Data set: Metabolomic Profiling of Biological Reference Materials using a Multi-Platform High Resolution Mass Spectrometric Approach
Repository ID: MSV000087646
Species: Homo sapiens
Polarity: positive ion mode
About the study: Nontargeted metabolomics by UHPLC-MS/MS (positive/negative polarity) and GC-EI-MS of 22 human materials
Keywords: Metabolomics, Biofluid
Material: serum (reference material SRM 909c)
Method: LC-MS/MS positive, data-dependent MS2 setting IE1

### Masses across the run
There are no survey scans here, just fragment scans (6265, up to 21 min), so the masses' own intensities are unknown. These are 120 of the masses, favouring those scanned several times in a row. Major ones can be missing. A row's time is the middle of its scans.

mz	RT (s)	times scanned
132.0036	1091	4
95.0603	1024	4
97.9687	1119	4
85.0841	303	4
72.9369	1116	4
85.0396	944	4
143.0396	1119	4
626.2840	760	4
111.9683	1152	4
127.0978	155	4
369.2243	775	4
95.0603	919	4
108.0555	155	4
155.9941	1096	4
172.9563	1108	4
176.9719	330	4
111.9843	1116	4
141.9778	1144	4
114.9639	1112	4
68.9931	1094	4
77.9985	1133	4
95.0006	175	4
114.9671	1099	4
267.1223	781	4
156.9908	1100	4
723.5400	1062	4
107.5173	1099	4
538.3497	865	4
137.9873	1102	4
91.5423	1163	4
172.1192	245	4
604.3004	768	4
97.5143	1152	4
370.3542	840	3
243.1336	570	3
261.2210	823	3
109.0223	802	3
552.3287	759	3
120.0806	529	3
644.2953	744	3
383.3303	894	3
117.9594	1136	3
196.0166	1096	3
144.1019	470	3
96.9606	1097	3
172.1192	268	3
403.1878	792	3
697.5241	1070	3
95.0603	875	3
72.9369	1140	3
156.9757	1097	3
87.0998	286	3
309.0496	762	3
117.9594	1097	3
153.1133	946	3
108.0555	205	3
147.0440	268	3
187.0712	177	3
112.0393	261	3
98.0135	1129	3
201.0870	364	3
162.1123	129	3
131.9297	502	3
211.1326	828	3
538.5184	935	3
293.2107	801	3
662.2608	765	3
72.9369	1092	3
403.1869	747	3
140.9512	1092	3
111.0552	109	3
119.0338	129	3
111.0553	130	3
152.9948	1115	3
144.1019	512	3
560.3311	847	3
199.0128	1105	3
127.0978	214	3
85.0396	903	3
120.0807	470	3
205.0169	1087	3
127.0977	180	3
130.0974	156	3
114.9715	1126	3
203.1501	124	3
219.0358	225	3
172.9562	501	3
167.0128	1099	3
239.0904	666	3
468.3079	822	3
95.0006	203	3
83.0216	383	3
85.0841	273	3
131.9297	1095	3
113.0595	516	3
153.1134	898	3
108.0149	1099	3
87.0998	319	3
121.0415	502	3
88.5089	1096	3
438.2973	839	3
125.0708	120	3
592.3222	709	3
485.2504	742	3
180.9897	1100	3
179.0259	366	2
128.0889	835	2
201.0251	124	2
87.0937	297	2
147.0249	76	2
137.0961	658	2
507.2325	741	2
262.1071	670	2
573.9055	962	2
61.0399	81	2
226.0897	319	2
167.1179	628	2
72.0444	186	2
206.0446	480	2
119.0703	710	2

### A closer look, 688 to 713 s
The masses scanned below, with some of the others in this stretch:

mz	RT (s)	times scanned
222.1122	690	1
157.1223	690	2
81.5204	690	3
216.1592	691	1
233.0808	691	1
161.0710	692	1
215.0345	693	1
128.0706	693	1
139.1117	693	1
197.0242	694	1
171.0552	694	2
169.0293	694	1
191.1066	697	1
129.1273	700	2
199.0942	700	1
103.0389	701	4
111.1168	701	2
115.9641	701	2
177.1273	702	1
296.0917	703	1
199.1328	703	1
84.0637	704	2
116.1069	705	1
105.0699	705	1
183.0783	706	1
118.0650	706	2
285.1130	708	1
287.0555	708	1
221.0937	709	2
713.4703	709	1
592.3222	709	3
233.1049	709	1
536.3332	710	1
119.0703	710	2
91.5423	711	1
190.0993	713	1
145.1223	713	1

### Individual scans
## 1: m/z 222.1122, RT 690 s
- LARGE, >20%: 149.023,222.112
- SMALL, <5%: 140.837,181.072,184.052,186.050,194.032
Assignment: Composition C12H16NO3+; not identified further. Confidence 0.96.
Peaks: 149.023 = C8H5O3+ loss of C4H11N; 222.112 = C12H16NO3+ (precursor)

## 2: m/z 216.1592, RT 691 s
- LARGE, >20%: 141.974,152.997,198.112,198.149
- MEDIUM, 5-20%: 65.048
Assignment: C11H22NO3+; most likely C11H21NO3 as [M+H]+. No structure assigned.

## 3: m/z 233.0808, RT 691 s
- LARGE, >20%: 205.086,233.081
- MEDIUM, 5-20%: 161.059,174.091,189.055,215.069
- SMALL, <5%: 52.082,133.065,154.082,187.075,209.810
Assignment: Composition C13H13O4+; not identified further. Confidence 1.00.
Structure candidates for C13H14O5 [M+H-H2O]+, most likely first: Citrinin, CC1=C2C(=COC(C)C2C)C(=O)C(C(=O)O)=C1O, p=12%; not listed, p=88%
Peaks: 133.065 = C9H9O+ loss of C4H4O3; 161.059 = C10H9O2+ loss of C3H4O2; 187.075 = C12H11O2+ loss of CH2O2; 189.055 = C11H9O3+ loss of C2H4O; 205.086 = C12H13O3+ loss of CO; 233.081 = C13H13O4+ (precursor)

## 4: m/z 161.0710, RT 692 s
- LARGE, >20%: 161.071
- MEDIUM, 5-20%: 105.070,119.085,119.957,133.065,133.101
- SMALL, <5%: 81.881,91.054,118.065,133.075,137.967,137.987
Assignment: Best ion formula, uncertain: C9H9N2O+. The call may need more than this one scan.

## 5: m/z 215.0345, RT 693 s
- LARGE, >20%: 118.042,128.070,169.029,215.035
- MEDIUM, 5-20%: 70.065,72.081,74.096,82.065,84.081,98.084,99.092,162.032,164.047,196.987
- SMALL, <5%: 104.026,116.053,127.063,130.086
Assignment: C6H13Cl2N2O2+; most likely C6H12Cl2N2O2 as [M+H]+. No structure assigned. Confidence 0.88. Likely class: Carboxylic acids and derivatives.
Structure candidates for C6H12Cl2N2O2 [M+H]+, most likely first: 2,6-bis(chloroamino)hexanoic acid, O=C(O)C(CCCCNCl)NCl, p=33%; 2-amino-6-(dichloroamino)hexanoic acid, NC(CCCCN(Cl)Cl)C(=O)O, p=16%; not listed, p=51%
Peaks: 70.065 = C4H8N+ loss of C2H5Cl2NO2; 72.081 = C4H10N+ loss of C2H3Cl2NO2; 74.096 = C4H12N+ loss of C2HCl2NO2; 82.065 = C5H8N+; 84.081 = C5H10N+ loss of CH3Cl2NO2; 99.092 = C5H11N2+ loss of CH2Cl2O2; 118.042 = C5H9ClN+ loss of CH4ClNO2; 130.086 = C6H12NO2+ loss of HCl2N; 164.047 = C6H11ClNO2+ loss of H2ClN; 169.029 = C5H11Cl2N2+ loss of CH2O2; 215.035 = C6H13Cl2N2O2+ (precursor)

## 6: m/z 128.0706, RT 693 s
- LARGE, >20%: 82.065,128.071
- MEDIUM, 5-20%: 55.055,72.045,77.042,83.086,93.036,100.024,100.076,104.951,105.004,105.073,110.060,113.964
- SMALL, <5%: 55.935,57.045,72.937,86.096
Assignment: Formula candidates: C6H10NO2+ 0.79. If right, neutral C6H9NO2, [M+H]+. Under C6H10NO2+: assigned product ions: 110.060 C6H8NO+, 100.076 C5H10NO+, 82.065 C5H8N+, 72.045 C3H6NO+, 55.055 C4H7+. Losses from the precursor: CO to 100.076, CH2O2 to 82.065.

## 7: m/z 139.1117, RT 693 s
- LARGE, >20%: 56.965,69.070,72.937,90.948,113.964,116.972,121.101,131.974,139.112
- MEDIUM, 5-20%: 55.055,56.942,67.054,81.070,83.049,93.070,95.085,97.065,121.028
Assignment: Composition C9H15O+; not identified further. Much of the strong signal is not assigned to this ion.

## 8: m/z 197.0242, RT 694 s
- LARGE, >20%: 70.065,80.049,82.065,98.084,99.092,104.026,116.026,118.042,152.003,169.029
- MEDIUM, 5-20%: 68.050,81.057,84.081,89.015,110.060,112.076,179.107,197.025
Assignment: Appears at about the same time as scan 5, and the two masses fit one molecule, C6H12Cl2N2O2, as [M+H]+ there and [M+H-H2O]+ here. So this ion is probably C6H11Cl2N2O+.
Peaks: 68.050 = C4H6N+ loss of C2H5Cl2NO; 70.065 = C4H8N+ loss of C2H3Cl2NO; 80.049 = C5H6N+; 82.065 = C5H8N+ loss of CH3Cl2NO; 84.081 = C5H10N+ loss of CHCl2NO; 89.015 = C4H6Cl+ loss of C2H5ClN2O; 99.092 = C5H11N2+ loss of CCl2O; 104.026 = C4H7ClN+ loss of C2H4ClNO; 112.076 = C6H10NO+ loss of HCl2N; 116.026 = C5H7ClN+ loss of CH4ClNO; 118.042 = C5H9ClN+ loss of CH2ClNO; 152.003 = C5H8Cl2N+ loss of CH3NO; 169.029 = C5H11Cl2N2+ loss of CO; 197.025 = C6H11Cl2N2O+ (precursor)

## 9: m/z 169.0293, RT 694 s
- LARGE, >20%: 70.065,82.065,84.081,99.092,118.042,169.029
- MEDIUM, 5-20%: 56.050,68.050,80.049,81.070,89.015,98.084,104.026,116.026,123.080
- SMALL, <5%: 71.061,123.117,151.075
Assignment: Composition C5H11Cl2N2+; not identified further. Possibly formed in the source. Confidence 0.95.
Peaks: 56.050 = C3H6N+ loss of C2H5Cl2N; 68.050 = C4H6N+; 70.065 = C4H8N+ loss of CH3Cl2N; 71.061 = C3H7N2+ loss of C2H4Cl2; 82.065 = C5H8N+; 84.081 = C5H10N+ loss of HCl2N; 89.015 = C4H6Cl+ loss of CH5ClN2; 99.092 = C5H11N2+ loss of Cl2; 104.026 = C4H7ClN+ loss of CH4ClN; 118.042 = C5H9ClN+ loss of H2ClN; 169.029 = C5H11Cl2N2+ (precursor)

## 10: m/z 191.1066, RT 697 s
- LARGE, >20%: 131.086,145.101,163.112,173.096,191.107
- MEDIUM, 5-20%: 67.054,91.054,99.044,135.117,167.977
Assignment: Composition C12H15O2+; not identified further. Confidence 1.00.
Peaks: 67.054 = C5H7+ loss of C7H8O2; 91.054 = C7H7+ loss of C5H8O2; 99.044 = C5H7O2+ loss of C7H8; 131.086 = C10H11+ loss of C2H4O2; 135.117 = C10H15+ loss of C2O2; 145.101 = C11H13+ loss of CH2O2; 163.112 = C11H15O+ loss of CO; 173.096 = C12H13O+ loss of H2O; 191.107 = C12H15O2+ (precursor)

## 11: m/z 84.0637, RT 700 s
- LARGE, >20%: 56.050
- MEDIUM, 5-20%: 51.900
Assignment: C4H7N2+; most likely C4H6N2 as [M+H]+. No structure assigned. The selected precursor is its M+1 isotope peak. Confidence 0.75.

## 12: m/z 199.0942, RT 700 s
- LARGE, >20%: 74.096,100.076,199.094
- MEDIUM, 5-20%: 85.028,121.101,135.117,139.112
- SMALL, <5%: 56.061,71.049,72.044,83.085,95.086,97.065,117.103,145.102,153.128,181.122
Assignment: Not annotated.

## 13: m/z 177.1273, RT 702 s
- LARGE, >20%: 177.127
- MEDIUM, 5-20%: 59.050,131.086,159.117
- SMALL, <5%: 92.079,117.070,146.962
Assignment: Composition C12H17O+; not identified further. Confidence 1.00.
Peaks: 59.050 = C3H7O+ loss of C9H10; 117.070 = C9H9+ loss of C3H8O; 131.086 = C10H11+ loss of C2H6O; 159.117 = C12H15+ loss of H2O; 177.127 = C12H17O+ (precursor)

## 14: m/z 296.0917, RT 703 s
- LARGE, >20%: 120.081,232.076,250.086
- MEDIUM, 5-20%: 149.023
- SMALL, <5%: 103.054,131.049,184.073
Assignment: C17H14NO4+; most likely C17H13NO4 as [M+H]+. No structure assigned. Confidence 0.92. Likely class: Carboxylic acids and derivatives.
Structure candidates, most likely first: N-Phthaloyl-L-phenylalanine, O=C(O)C(Cc1ccccc1)N1C(=O)c2ccccc2C1=O as [M+H]+, p=25%; 2-[(1-carboxy-2-phenylethyl)carbamoyl]benzoic acid, O=C(O)c1ccccc1C(=O)NC(Cc1ccccc1)C(=O)O as [M+H-H2O]+, p=10%; O=C1OC(=NC(Cc2ccccc2)C(=O)O)c2ccccc21 as [M+H]+ (in silico), p=3%; not listed, p=62%
Peaks: 149.023 = C8H5O3+ loss of C9H9NO; 232.076 = C16H10NO+ loss of CH2O2 + H2O; 250.086 = C16H12NO2+ loss of CH2O2

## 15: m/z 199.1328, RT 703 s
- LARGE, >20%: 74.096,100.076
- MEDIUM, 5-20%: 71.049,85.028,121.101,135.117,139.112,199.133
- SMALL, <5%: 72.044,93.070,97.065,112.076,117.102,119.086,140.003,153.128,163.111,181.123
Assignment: Composition C11H19O3+; not identified further. Much of the strong signal is not assigned to this ion.

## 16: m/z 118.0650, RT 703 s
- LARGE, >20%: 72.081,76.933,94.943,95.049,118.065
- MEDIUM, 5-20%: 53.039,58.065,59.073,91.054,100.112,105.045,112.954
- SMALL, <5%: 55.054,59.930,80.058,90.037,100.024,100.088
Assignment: Composition C8H8N+; not identified further.

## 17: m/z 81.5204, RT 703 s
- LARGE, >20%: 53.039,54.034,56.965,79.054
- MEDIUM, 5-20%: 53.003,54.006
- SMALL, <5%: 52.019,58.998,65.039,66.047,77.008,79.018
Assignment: No annotation.

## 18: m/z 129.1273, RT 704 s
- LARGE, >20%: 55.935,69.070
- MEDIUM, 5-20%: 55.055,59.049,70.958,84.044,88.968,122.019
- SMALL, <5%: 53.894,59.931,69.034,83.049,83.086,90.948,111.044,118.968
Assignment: C8H17O+; most likely C8H16O as [M+H]+. No structure assigned.

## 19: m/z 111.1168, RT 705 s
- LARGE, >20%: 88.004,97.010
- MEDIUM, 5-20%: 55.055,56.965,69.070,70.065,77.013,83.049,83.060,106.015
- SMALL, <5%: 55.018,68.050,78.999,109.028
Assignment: Losses from the precursor: C3H6 to 69.070, C4H8 to 55.055. By mass alone: 69.070 C5H9+, 55.055 C4H7+.

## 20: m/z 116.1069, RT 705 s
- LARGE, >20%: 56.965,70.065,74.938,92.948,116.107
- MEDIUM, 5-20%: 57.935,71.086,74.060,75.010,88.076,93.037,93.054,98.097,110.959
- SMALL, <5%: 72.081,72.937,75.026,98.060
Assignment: Composition C6H14NO+; not identified further.

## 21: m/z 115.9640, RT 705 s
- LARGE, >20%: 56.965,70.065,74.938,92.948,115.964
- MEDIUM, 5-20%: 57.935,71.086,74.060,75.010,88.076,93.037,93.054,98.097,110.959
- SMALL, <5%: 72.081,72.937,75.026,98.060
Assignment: Likely nickel adduct ion: NiC2H4NO+. Confidence 0.82.

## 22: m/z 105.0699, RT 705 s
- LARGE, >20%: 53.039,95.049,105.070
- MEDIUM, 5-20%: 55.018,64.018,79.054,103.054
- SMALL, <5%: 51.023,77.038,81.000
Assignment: Composition C8H9+; not identified further.

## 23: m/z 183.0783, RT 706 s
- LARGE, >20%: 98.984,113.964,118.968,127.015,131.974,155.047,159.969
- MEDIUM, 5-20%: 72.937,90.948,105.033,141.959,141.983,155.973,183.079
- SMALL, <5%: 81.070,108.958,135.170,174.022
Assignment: Best ion formula, uncertain: C11H12NaO+. This ion alone may not settle the call. Much of the strong signal is not assigned to this ion.

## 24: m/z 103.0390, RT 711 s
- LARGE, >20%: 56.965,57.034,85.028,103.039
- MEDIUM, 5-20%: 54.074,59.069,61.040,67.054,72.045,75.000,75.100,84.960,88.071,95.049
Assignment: C4H7O3+; most likely C4H6O3 as [M+H]+. No structure assigned.

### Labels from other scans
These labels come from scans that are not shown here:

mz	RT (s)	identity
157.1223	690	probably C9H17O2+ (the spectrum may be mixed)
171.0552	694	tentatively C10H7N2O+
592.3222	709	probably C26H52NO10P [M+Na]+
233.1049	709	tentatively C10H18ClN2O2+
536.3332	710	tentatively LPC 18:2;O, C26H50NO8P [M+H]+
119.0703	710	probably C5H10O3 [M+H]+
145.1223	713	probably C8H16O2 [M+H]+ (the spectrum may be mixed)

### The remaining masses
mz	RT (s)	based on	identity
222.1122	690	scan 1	C12H16NO3+
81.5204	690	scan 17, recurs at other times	unknown (perhaps background, or a peak's tail)
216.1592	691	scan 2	probably C11H21NO3 [M+H]+
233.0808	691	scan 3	C13H13O4+
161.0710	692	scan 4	tentatively C9H9N2O+
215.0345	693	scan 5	probably C6H12Cl2N2O2 [M+H]+
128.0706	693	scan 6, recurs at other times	unknown (perhaps background, or a peak's tail)
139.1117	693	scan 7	probably C9H15O+ (the spectrum may be mixed)
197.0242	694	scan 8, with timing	probably [M+H-H2O]+ of the molecule that gives 215.0345 (C6H12Cl2N2O2)
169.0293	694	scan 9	C5H11Cl2N2+
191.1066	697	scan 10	C12H15O2+
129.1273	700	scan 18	probably C8H16O [M+H]+
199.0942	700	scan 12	unknown
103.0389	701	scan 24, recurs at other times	probably C4H6O3 [M+H]+ (perhaps background, or a peak's tail)
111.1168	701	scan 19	unknown
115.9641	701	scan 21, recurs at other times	probably a nickel adduct ion (perhaps background, or a peak's tail)
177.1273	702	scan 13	C12H17O+
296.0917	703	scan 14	probably C17H13NO4 [M+H]+
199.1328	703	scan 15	probably C11H19O3+ (the spectrum may be mixed)
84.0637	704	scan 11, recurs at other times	perhaps an isotope peak of C4H7N2+ (perhaps background, or a peak's tail)
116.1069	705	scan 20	probably C6H14NO+
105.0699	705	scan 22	probably C8H9+
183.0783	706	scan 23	tentatively C11H12NaO+ (the spectrum may be mixed)
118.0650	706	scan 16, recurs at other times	probably C8H8N+ (perhaps background, or a peak's tail)
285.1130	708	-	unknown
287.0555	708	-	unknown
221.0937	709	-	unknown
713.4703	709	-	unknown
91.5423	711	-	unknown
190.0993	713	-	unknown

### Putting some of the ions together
- At 693 s, 2 masses probably come from one molecule, C6H12Cl2N2O2: 215.0345 [M+H]+ and 197.0242 [M+H-H2O]+.